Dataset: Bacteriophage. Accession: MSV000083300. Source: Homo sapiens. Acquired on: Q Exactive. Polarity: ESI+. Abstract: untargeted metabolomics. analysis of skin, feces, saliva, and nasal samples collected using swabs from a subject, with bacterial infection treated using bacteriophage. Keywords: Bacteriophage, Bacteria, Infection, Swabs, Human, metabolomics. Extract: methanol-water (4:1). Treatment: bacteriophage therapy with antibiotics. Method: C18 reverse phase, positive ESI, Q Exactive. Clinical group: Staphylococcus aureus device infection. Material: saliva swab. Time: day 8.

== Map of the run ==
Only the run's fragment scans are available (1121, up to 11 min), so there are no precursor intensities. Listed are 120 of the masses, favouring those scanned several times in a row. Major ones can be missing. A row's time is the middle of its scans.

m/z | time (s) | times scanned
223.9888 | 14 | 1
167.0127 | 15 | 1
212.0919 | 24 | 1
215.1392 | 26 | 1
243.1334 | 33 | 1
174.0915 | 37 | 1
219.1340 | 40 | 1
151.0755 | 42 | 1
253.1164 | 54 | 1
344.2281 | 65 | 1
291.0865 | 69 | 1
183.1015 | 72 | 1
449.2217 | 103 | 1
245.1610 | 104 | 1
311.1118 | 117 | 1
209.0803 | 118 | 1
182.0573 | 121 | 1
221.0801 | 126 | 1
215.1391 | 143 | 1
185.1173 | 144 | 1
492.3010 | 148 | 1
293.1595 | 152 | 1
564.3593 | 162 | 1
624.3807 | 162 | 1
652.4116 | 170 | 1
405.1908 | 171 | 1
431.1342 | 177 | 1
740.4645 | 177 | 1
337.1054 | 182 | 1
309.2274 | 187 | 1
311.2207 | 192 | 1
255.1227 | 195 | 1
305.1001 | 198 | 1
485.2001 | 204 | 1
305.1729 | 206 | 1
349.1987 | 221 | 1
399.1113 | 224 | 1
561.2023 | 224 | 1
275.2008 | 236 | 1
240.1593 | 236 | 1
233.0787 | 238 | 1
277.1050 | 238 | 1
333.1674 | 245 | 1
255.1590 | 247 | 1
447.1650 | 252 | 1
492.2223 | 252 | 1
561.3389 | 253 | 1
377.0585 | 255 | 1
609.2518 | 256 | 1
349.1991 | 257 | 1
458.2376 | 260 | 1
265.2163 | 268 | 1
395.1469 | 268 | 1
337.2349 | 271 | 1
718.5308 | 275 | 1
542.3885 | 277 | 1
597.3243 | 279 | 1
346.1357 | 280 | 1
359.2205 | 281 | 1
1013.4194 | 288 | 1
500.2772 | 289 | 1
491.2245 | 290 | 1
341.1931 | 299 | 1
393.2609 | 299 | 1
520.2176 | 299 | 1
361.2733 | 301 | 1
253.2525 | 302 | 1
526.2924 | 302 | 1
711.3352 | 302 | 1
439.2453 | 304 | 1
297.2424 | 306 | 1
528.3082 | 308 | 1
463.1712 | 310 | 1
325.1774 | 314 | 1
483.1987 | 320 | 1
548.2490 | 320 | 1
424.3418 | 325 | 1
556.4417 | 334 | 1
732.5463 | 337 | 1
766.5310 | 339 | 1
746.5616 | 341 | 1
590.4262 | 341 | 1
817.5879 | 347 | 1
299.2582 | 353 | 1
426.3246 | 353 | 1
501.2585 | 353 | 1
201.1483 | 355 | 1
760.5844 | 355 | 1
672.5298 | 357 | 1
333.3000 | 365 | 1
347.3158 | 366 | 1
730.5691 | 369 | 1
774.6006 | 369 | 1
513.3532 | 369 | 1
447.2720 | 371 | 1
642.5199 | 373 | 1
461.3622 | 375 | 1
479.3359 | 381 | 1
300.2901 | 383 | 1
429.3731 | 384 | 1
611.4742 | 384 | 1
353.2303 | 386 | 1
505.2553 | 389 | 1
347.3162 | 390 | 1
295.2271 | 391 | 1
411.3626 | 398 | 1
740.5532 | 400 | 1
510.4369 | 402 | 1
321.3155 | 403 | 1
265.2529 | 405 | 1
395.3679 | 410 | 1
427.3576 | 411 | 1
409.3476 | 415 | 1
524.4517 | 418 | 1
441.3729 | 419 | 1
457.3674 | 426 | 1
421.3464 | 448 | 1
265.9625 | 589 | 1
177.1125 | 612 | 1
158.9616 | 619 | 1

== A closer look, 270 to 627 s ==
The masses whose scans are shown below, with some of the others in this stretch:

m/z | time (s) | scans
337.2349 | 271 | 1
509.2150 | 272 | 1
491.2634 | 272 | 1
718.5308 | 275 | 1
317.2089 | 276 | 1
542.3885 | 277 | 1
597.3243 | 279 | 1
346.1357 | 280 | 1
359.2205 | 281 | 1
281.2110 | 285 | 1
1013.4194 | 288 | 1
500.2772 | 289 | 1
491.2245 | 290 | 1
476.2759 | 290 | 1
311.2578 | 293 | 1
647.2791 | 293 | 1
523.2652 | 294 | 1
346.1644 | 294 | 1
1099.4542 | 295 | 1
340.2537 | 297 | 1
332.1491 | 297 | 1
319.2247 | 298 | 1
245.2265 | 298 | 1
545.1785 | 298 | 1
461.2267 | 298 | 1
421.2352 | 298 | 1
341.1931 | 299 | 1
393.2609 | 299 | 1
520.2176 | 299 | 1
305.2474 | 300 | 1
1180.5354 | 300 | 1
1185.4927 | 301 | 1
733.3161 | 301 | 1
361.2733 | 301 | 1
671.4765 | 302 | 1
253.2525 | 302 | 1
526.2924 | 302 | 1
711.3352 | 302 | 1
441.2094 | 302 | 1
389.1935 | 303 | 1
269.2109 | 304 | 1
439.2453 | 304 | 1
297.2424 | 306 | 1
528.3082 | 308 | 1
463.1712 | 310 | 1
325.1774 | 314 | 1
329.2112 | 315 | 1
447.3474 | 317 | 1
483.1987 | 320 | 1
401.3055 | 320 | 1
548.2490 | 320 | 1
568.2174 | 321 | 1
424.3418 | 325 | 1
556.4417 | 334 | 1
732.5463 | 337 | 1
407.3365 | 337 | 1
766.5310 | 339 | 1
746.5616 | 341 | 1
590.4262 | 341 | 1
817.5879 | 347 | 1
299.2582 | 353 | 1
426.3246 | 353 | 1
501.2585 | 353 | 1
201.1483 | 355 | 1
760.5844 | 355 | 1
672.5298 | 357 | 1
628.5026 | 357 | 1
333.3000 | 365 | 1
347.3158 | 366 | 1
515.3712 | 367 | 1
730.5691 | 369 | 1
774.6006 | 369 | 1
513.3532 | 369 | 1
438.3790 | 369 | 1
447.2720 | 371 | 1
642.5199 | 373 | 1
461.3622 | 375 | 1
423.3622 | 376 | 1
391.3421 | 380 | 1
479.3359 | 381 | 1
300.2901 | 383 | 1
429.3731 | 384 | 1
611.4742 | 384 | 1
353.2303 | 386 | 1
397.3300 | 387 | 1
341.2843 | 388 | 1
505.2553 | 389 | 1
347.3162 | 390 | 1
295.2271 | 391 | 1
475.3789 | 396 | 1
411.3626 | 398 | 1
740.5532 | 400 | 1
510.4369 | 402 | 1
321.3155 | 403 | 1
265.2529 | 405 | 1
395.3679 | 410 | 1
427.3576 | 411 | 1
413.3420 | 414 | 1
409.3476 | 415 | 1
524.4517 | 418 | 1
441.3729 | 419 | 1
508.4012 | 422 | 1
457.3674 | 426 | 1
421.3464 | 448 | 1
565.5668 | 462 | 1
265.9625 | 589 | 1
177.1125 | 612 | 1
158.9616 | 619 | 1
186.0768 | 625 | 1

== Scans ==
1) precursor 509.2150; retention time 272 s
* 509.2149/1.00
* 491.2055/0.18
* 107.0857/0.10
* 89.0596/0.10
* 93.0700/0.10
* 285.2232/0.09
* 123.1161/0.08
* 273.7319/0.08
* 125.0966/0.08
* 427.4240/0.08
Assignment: Tentative composition C27H34NaO8+. Estimated probability 0.86.
Peaks: 93.0700 C7H9+; 107.0857 C8H11+; 123.1161 C9H15+; 125.0966 C8H13O+; 491.2055 C27H32NaO7+ loss of H2O; 509.2149 precursor

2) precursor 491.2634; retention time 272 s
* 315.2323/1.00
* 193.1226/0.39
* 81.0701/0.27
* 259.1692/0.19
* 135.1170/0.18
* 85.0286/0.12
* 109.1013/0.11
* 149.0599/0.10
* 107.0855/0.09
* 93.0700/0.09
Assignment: Level 4: C27H39O8+.
Peaks: 81.0701 C6H9+; 85.0286 C4H5O2+; 93.0700 C7H9+; 107.0855 C8H11+; 109.1013 C8H13+; 135.1170 C10H15+; 149.0599 C9H9O2+; 193.1226 C12H17O2+; 259.1692 C17H23O2+; 315.2323 C21H31O2+

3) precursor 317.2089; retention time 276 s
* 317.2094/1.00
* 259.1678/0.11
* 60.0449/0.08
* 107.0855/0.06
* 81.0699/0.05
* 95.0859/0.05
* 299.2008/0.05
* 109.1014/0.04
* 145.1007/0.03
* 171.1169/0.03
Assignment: Composition C18H30NaO3+; not identified further. This ion alone may not settle the call. Estimated probability 0.98.
Peaks: 81.0699 C6H9+; 95.0859 C7H11+; 107.0855 C8H11+; 109.1014 C8H13+; 145.1007 C11H13+; 171.1169 C13H15+; 259.1678 C15H24NaO2+ loss of C3H6O; 317.2094 precursor

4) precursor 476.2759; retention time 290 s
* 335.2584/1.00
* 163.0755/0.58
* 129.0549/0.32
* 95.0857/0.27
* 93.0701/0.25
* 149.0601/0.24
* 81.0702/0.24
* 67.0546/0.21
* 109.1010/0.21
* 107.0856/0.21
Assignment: Level 3: LPE 18:3 | C23H42NO7P | [M+H]+.
Peaks: 67.0546 C5H7+; 81.0702 C6H9+; 93.0701 C7H9+; 95.0857 C7H11+; 107.0856 C8H11+; 109.1010 C8H13+; 129.0549 C6H9O3+; 149.0601 C9H9O2+; 163.0755 C10H11O2+; 335.2584 C21H35O3+

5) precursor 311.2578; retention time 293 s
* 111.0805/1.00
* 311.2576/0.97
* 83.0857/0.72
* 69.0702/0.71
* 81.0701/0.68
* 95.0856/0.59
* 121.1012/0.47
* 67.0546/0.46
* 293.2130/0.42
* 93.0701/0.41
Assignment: Tentative composition C19H35O3+. A better scan would help confirm this. Estimated probability 0.82.
Peaks: 67.0546 C5H7+; 69.0702 C5H9+; 81.0701 C6H9+; 83.0857 C6H11+; 93.0701 C7H9+; 95.0856 C7H11+; 111.0805 C7H11O+; 121.1012 C9H13+; 311.2576 precursor

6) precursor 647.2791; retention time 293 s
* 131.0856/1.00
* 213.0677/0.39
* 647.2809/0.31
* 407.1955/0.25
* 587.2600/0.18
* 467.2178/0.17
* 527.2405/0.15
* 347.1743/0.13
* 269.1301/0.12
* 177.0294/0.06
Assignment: Mass differences fit C2H4O2 to 587.2600, C6H12O6 to 467.2178. Low-mass fragments fit 131.0856 C10H11+.

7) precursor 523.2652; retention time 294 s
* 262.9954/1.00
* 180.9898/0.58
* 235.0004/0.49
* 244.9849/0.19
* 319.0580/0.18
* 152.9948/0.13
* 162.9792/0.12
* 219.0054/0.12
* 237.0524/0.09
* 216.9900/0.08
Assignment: Tentative composition C24H44O10P+. Estimated probability 0.57.
Peaks: 152.9948 C3H6O5P+; 162.9792 C4H4O5P+; 180.9898 C4H6O6P+; 216.9900 C7H6O6P+; 219.0054 C7H8O6P+; 235.0004 C7H8O7P+; 237.0524 C8H14O6P+; 244.9849 C8H6O7P+; 262.9954 C8H8O8P+
Candidates for C24H43O10P [M+H]+, with the chance of each: CCCCOC(=O)CC(C(=O)OCCCC)P(=O)(O)C(CC(=O)OCCCC)C(=O)OCCCC (in silico) (0.22); none of these (0.78)

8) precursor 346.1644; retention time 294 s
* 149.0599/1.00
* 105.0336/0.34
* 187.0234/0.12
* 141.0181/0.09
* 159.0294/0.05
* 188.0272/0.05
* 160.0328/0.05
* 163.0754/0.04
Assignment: Ion C19H24NO5+, likely [M+NH4]+ of C19H20O5; structure open. Estimated probability 0.70.
Peaks: 105.0336 C7H5O+; 141.0181 C6H5O4+; 149.0599 C9H9O2+; 159.0294 C6H7O5+; 163.0754 C10H11O2+
Candidates for C19H20O5 [M+NH4]+, with the chance of each: 3-(2-benzoyloxyethoxy)propyl benzoate, O=C(OCCCOCCOC(=O)c1ccccc1)c1ccccc1 (0.37); 2-(2-benzoyloxypropoxy)ethyl benzoate, CC(COCCOC(=O)c1ccccc1)OC(=O)c1ccccc1 (0.20); 2-(1-benzoyloxypropan-2-yloxy)ethyl benzoate, CC(COC(=O)c1ccccc1)OCCOC(=O)c1ccccc1 (0.05); none of these (0.38)

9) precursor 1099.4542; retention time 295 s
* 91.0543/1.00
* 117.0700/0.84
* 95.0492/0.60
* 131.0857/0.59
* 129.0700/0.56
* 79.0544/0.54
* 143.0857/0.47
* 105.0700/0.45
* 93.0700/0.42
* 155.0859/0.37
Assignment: Low-mass fragments fit 155.0859 C12H11+, 143.0857 C11H11+, 131.0857 C10H11+, 129.0700 C10H9+, 117.0700 C9H9+, 105.0700 C8H9+, 95.0492 C6H7O+, 93.0700 C7H9+, 91.0543 C7H7+, 79.0544 C6H7+. Possible markers: 91.0543 (benzyl or tropylium).

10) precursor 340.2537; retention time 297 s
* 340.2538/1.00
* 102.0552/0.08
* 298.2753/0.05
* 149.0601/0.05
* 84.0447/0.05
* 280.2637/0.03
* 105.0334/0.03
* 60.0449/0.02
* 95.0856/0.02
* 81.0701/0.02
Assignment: Low-mass fragments fit 102.0552 C4H8NO2+, 95.0856 C7H11+, 84.0447 C4H6NO+, 81.0701 C6H9+, 60.0449 C2H6NO+. Possible markers: 84.0447 (glutamate or glutamine fragment).

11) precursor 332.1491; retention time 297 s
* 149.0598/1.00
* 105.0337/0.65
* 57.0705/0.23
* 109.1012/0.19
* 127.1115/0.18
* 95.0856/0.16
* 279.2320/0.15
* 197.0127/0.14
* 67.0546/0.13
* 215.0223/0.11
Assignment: [M+NH4]+ of C18H18O5, probably Diethylene glycol dibenzoate, O=C(OCCOCCOC(=O)c1ccccc1)c1ccccc1. Estimated probability 0.82. Class: Benzene and substituted derivatives.
Peaks: 57.0705 C4H9+; 67.0546 C5H7+; 95.0856 C7H11+; 105.0337 C7H5O+ benzoyl; 109.1012 C8H13+; 127.1115 C8H15O+; 149.0598 C9H9O2+
Candidates for C18H18O5 [M+NH4]+, with the chance of each: Diethylene glycol dibenzoate, O=C(OCCOCCOC(=O)c1ccccc1)c1ccccc1 (0.82); 1-(1-benzoyloxyethoxy)ethyl benzoate, CC(OC(=O)c1ccccc1)OC(C)OC(=O)c1ccccc1 (0.04); none of these (0.14)

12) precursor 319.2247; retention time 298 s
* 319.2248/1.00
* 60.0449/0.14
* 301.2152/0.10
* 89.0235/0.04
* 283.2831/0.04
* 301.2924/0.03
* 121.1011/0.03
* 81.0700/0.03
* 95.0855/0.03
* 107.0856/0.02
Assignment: Composition C18H32NaO3+; not identified further. This ion alone may not settle the call.

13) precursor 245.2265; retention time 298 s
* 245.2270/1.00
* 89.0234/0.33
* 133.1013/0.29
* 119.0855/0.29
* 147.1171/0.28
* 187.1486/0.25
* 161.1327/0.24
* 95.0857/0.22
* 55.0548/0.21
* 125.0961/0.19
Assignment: Composition C18H29+; not identified further. Estimated probability 1.00.
Peaks: 55.0548 C4H7+; 95.0857 C7H11+; 119.0855 C9H11+; 133.1013 C10H13+; 147.1171 C11H15+ loss of C7H14; 161.1327 C12H17+ loss of C6H12; 187.1486 C14H19+ loss of C4H10; 245.2270 precursor
Candidates for C18H30O [M+H-H2O]+, with the chance of each: octadeca-7,9,12,15-tetraen-6-ol, CCC=CCC=CCC=CC=CC(O)CCCCC (0.28); octadeca-3,6,10,12-tetraen-9-ol, CCC=CCC=CCC(O)C=CC=CCCCCC (0.06); octadeca-4,6,9,12-tetraen-3-ol, CCCCCC=CCC=CCC=CC=CC(O)CC (0.04); none of these (0.62)

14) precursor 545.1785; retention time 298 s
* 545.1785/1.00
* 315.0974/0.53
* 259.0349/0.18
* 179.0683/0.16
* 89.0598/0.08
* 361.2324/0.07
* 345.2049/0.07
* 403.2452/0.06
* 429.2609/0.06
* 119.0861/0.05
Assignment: Low-mass fragments fit 119.0861 C9H11+, 89.0598 C4H9O2+. Possible markers: 89.0598 (polyethylene glycol unit).

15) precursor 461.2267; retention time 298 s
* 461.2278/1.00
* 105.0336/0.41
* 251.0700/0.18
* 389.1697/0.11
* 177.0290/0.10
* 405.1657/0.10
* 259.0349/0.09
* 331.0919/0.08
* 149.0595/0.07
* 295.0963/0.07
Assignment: Unknown.

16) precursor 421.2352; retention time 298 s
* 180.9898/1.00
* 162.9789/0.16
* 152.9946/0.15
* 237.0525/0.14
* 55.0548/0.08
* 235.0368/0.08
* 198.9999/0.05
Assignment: Tentative composition C20H38O7P+. This ion alone may not settle the call. Estimated probability 0.57.
Peaks: 55.0548 C4H7+; 152.9946 C3H6O5P+; 162.9789 C4H4O5P+; 180.9898 C4H6O6P+; 198.9999 C4H8O7P+; 235.0368 C8H12O6P+; 237.0525 C8H14O6P+

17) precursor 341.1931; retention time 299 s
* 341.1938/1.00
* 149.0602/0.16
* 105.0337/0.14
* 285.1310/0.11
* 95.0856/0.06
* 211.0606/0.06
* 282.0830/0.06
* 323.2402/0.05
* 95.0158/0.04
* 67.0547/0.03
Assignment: Mass differences fit C4H8 to 285.1310. Low-mass fragments fit 95.0856 C7H11+, 67.0547 C5H7+.

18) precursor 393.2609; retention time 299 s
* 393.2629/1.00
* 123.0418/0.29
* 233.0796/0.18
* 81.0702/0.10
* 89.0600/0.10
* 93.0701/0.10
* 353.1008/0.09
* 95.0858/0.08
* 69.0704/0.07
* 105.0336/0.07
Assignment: Low-mass fragments fit 95.0858 C7H11+, 93.0701 C7H9+, 89.0600 C4H9O2+, 81.0702 C6H9+, 69.0704 C5H9+. Possible markers: 89.0600 (polyethylene glycol unit).

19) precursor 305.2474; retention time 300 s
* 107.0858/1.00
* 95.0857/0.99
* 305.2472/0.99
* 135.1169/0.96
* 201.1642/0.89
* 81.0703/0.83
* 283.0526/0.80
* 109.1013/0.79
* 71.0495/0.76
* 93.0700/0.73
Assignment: Composition C20H33O2+; not identified further. Estimated probability 1.00.
Peaks: 71.0495 C4H7O+; 81.0703 C6H9+; 93.0700 C7H9+; 95.0857 C7H11+; 107.0858 C8H11+; 109.1013 C8H13+; 135.1169 C10H15+; 201.1642 C15H21+; 305.2472 precursor

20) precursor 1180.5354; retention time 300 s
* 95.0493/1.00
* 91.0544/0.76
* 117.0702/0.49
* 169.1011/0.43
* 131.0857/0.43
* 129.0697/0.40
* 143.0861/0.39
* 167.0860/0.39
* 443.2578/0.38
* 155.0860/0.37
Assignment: Low-mass fragments fit 169.1011 C13H13+, 167.0860 C13H11+, 155.0860 C12H11+, 143.0861 C11H11+, 131.0857 C10H11+, 129.0697 C10H9+, 117.0702 C9H9+, 95.0493 C6H7O+, 91.0544 C7H7+. Possible markers: 91.0544 (benzyl or tropylium).

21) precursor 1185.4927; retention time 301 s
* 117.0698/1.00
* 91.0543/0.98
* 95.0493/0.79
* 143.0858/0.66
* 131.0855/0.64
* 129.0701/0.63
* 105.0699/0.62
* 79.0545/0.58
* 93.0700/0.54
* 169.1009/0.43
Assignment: Low-mass fragments fit 169.1009 C13H13+, 143.0858 C11H11+, 131.0855 C10H11+, 129.0701 C10H9+, 117.0698 C9H9+, 105.0699 C8H9+, 95.0493 C6H7O+, 93.0700 C7H9+, 91.0543 C7H7+, 79.0545 C6H7+. Possible markers: 91.0543 (benzyl or tropylium).

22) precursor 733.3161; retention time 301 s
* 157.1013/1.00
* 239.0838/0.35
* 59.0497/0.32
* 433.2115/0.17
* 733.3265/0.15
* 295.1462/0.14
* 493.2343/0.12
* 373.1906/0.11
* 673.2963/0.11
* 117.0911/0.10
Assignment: Mass differences fit C2H4O2 to 673.2963. Low-mass fragments fit 157.1013 C12H13+, 117.0911 C6H13O2+, 59.0497 C3H7O+.

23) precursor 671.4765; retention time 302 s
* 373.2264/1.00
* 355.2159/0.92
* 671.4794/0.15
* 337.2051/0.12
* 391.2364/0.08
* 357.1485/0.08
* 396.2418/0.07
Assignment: Candidate ion formulas, none certain: C36H68N2O7P+, score 0.18.

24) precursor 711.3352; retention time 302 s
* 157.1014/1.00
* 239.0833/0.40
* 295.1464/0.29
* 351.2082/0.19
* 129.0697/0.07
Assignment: Low-mass fragments fit 157.1014 C12H13+, 129.0697 C10H9+.

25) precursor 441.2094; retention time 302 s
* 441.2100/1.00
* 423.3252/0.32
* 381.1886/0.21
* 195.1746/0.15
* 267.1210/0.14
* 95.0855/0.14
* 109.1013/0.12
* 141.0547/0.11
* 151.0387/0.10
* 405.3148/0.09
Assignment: Ion C20H34NaO9+, likely [M+Na]+ of C20H34O9; structure open. A better scan would help confirm this. Estimated probability 0.72.
Peaks: 95.0855 C7H11+; 109.1013 C8H13+; 141.0547 C7H9O3+; 151.0387 C8H7O3+; 195.1746 C13H23O+; 267.1210 C12H20NaO5+; 381.1886 C18H30NaO7+ loss of C2H4O2; 441.2100 precursor

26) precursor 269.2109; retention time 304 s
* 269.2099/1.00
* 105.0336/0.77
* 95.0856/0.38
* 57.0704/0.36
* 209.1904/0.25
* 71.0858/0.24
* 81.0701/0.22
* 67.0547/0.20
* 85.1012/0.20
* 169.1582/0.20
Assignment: Composition C16H29O3+; not identified further. Estimated probability 0.99.
Peaks: 57.0704 C4H9+; 67.0547 C5H7+; 71.0858 C5H11+; 81.0701 C6H9+; 85.1012 C6H13+; 95.0856 C7H11+; 105.0336 C7H5O+; 169.1582 C11H21O+; 209.1904 C14H25O+ loss of C2H4O2; 269.2099 precursor
Candidates for C16H30O4 [M+H-H2O]+, with the chance of each: CCCCCCCCCCC(=O)CCC(O)CC(=O)O (in silico) (0.11); none of these (0.89)

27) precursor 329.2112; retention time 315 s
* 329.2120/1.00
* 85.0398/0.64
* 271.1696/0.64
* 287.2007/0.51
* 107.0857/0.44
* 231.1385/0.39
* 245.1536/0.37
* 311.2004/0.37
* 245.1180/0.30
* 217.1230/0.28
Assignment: Composition C21H29O3+; not identified further. Estimated probability 1.00.
Peaks: 107.0857 C8H11+; 217.1230 C14H17O2+; 231.1385 C15H19O2+ loss of C6H10O; 245.1180 C15H17O3+ loss of C6H12; 245.1536 C16H21O2+ loss of C5H8O; 271.1696 C18H23O2+ loss of C3H6O; 287.2007 C19H27O2+ loss of C2H2O; 311.2004 C21H27O2+ loss of H2O; 329.2120 precursor

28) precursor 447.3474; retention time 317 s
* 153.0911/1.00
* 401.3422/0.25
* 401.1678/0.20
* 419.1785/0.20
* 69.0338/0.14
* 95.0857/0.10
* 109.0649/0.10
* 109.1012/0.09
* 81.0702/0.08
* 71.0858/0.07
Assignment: The ion is best explained as C28H47O4+.
Peaks: 69.0338 C4H5O+; 71.0858 C5H11+; 81.0702 C6H9+; 95.0857 C7H11+; 109.0649 C7H9O+; 109.1012 C8H13+; 153.0911 C9H13O2+; 401.3422 C27H45O2+ loss of CH2O2

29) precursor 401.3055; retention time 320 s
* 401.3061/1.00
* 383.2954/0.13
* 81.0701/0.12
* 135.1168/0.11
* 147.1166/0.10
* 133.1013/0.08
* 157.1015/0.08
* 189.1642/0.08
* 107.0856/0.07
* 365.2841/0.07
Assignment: Level 3: related to the [M+H]+ ion of 9-acetyl-17-hydroxy-10,14-dimethyl-20-oxahexacyclo[11.9.0.0<2,10>.0<4,9>.0<14, 19>.0<19,21>]docosane, CC(=O)C12CCCCC1CC1C3CC4OC45CC(O)CCC5(C)C3CCC12C, with +CH2 (+14.0157 Da). So [M+H]+ of C26H40O3. The link is tentative.
Peaks: 81.0701 C6H9+; 107.0856 C8H11+; 133.1013 C10H13+; 135.1168 C10H15+; 147.1166 C11H15+; 157.1015 C12H13+; 189.1642 C14H21+; 365.2841 C26H37O+ loss of 2 H2O; 383.2954 C26H39O2+ loss of H2O; 401.3061 precursor

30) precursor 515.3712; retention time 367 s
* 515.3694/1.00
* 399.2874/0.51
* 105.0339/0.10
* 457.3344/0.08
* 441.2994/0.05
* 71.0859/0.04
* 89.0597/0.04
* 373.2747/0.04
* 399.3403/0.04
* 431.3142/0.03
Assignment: Low-mass fragments fit 89.0597 C4H9O2+, 71.0859 C5H11+. Candidate ion formulas, none certain: C30H52NaO5+, score 0.12.

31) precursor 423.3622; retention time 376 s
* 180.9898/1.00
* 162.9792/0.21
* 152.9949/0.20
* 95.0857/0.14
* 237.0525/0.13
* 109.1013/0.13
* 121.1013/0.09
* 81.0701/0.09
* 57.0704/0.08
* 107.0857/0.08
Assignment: Composition C30H47O+; not identified further. This ion alone may not settle the call. Some main peaks are unassigned, so the spectrum may be mixed.

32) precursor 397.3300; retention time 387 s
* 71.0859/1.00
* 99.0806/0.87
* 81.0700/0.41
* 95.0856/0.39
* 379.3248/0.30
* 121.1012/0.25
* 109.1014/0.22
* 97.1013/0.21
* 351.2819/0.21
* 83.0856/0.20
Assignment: Ion C24H45O4+; neutral C24H44O4, RDBE 3; structure open.
Peaks: 71.0859 C5H11+; 81.0700 C6H9+; 83.0856 C6H11+; 95.0856 C7H11+; 97.1013 C7H13+; 99.0806 C6H11O+; 109.1014 C8H13+; 121.1012 C9H13+

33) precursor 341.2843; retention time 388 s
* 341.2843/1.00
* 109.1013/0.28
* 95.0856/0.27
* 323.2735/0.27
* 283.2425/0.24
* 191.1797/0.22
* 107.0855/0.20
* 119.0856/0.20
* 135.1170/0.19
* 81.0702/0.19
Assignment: Composition C24H37O+; not identified further. Estimated probability 0.99.
Peaks: 81.0702 C6H9+; 95.0856 C7H11+; 107.0855 C8H11+; 109.1013 C8H13+; 119.0856 C9H11+; 135.1170 C10H15+; 191.1797 C14H23+; 283.2425 C21H31+ loss of C3H6O; 323.2735 C24H35+ loss of H2O; 341.2843 precursor

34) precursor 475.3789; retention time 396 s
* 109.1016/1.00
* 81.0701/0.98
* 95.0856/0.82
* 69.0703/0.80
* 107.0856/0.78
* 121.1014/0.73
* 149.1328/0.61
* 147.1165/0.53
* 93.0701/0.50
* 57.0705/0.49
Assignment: Ion C30H51O4+, likely [M+H]+ of C30H50O4; structure open. Estimated probability 0.75.
Peaks: 57.0705 C4H9+; 69.0703 C5H9+; 81.0701 C6H9+; 93.0701 C7H9+; 95.0856 C7H11+; 107.0856 C8H11+; 109.1016 C8H13+; 121.1014 C9H13+; 147.1165 C11H15+; 149.1328 C11H17+

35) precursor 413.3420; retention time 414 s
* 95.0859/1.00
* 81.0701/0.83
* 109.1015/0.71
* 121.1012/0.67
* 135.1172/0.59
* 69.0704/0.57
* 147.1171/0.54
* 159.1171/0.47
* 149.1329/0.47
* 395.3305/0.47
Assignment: Tentative composition C28H45O2+. Estimated probability 0.76.
Peaks: 69.0704 C5H9+; 81.0701 C6H9+; 95.0859 C7H11+; 109.1015 C8H13+; 121.1012 C9H13+; 135.1172 C10H15+; 147.1171 C11H15+; 149.1329 C11H17+; 159.1171 C12H15+; 395.3305 C28H43O+ loss of H2O

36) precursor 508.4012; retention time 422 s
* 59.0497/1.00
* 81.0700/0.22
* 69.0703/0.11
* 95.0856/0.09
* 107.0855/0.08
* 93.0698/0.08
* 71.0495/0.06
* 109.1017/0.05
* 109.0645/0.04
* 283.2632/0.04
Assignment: Low-mass fragments fit 107.0855 C8H11+, 95.0856 C7H11+, 93.0698 C7H9+, 81.0700 C6H9+, 71.0495 C4H7O+, 69.0703 C5H9+, 59.0497 C3H7O+. Candidate ion formulas, none certain: C30H54NO5+, score 0.42.

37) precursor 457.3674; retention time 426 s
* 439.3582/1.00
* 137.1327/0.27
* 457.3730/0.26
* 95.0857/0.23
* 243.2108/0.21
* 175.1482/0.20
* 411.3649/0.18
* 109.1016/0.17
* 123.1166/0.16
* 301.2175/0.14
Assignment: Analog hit: Betulin | C=C(C)C1CCC2(CO)CCC3(C)C(CCC4C5(C)CCC(O)C(C)(C)C5CCC43C)C12 | [M+H-H2O]+ | delta +31.9898 | +O2. That gives C30H49O3+. Treat the relationship as a lead only.
Peaks: 95.0857 C7H11+; 109.1016 C8H13+; 123.1166 C9H15+; 137.1327 C10H17+; 175.1482 C13H19+; 301.2175 C20H29O2+; 439.3582 C30H47O2+ loss of H2O; 457.3730 precursor

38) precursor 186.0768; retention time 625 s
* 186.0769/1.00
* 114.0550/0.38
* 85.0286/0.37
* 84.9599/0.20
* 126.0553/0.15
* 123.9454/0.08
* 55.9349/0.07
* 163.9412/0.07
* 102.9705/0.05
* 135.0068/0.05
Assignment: Composition C8H12NO4+; not identified further. Estimated probability 0.99.
Peaks: 85.0286 C4H5O2+; 114.0550 C5H8NO2+ loss of C3H4O2; 126.0553 C6H8NO2+ loss of C2H4O2; 186.0769 precursor

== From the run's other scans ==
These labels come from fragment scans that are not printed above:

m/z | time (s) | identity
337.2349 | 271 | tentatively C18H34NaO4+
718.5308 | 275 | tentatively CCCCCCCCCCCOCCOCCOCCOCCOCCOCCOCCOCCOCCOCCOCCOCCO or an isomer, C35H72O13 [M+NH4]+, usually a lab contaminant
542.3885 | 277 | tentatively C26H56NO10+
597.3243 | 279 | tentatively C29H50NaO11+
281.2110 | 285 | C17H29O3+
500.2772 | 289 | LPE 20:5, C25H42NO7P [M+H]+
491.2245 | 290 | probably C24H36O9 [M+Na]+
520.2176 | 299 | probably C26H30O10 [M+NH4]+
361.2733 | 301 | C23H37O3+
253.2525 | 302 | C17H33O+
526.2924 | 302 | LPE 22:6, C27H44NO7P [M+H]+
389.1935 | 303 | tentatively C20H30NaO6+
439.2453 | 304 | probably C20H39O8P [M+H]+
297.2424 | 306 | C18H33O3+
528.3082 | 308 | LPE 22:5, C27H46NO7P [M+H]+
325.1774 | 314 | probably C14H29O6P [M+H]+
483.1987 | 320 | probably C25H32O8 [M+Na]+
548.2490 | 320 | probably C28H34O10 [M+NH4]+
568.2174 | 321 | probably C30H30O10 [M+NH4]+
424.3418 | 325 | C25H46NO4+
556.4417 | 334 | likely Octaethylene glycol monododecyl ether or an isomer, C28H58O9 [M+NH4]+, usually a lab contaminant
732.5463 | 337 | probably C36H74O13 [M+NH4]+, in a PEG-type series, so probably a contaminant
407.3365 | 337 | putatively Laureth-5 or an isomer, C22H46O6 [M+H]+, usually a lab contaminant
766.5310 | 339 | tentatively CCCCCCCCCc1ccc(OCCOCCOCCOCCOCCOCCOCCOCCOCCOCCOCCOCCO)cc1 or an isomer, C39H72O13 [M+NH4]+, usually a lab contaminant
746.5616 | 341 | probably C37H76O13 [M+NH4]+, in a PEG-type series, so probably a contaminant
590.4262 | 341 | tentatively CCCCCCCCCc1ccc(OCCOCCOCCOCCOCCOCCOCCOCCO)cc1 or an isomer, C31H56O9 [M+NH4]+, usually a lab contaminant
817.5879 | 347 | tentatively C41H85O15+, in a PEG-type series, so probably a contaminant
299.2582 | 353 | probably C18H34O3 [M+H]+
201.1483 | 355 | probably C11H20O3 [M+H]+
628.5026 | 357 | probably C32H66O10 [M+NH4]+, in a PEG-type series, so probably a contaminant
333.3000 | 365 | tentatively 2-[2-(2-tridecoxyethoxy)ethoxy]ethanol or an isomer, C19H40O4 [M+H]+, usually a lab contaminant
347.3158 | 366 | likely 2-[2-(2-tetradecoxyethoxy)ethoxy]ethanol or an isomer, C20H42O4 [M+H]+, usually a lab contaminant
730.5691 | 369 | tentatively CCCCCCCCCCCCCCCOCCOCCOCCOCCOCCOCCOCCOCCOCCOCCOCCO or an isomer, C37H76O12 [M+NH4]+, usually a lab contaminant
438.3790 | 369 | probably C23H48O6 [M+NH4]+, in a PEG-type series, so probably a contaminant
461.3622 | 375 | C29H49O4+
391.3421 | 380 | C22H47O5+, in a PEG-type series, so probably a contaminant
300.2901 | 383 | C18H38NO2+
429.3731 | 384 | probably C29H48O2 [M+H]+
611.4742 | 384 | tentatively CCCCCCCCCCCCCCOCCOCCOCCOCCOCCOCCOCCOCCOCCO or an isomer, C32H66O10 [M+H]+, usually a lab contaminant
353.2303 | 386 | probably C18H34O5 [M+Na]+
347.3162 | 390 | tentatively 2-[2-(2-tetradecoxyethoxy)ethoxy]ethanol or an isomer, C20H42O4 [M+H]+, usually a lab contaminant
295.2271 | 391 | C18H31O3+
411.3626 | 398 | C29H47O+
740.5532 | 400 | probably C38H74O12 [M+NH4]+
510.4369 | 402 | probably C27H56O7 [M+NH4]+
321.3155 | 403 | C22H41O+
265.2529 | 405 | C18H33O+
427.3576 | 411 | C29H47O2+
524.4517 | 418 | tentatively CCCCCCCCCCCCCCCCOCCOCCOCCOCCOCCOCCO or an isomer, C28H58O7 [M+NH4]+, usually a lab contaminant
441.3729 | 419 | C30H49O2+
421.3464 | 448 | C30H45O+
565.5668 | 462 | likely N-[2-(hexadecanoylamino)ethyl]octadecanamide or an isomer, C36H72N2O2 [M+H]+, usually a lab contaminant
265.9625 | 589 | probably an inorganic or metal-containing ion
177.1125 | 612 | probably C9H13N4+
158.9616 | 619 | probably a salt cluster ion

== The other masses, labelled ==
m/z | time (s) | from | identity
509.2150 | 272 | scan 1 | tentatively C27H34NaO8+
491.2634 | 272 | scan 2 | C27H39O8+
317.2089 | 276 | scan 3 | probably C18H30NaO3+
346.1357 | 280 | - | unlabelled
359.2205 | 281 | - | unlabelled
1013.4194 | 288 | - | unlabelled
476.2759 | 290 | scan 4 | LPE 18:3, C23H42NO7P [M+H]+
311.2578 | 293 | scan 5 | tentatively C19H35O3+
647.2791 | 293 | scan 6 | unlabelled
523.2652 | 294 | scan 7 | tentatively C24H44O10P+
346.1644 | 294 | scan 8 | probably C19H20O5 [M+NH4]+
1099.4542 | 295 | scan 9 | unlabelled
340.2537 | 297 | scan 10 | unlabelled
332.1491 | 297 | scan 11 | likely Diethylene glycol dibenzoate, C18H18O5 [M+NH4]+, usually a lab contaminant
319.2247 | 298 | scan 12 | probably C18H32NaO3+
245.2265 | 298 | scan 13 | C18H29+
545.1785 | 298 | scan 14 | unlabelled
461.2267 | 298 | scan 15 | unlabelled
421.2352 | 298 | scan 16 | tentatively C20H38O7P+
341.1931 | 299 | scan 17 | unlabelled
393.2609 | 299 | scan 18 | unlabelled
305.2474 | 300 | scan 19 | C20H33O2+
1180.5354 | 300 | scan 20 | unlabelled
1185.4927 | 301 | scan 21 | unlabelled
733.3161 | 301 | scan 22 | unlabelled
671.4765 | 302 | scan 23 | unlabelled
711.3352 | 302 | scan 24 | unlabelled
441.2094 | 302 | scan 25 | probably C20H34O9 [M+Na]+
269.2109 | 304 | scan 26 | C16H29O3+
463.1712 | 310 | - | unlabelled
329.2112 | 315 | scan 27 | C21H29O3+
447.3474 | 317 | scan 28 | C28H47O4+
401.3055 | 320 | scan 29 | probably C26H40O3 [M+H]+
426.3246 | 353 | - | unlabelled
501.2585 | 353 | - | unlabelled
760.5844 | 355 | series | likely a PEG-type polymer or detergent, in a series with steps of C2H4O
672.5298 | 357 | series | likely a PEG-type polymer or detergent, in a series with steps of C2H4O
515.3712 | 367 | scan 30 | unlabelled
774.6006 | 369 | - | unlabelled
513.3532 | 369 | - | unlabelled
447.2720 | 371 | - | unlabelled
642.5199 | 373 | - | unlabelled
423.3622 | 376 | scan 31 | probably C30H47O+ (the spectrum may be mixed)
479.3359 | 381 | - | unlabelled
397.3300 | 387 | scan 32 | C24H45O4+
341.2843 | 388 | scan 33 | C24H37O+
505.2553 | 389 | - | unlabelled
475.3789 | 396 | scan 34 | probably C30H50O4 [M+H]+
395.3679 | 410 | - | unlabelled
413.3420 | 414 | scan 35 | tentatively C28H45O2+
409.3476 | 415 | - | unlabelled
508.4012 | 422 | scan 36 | unlabelled
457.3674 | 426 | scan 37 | C30H49O3+
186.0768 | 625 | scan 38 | C8H12NO4+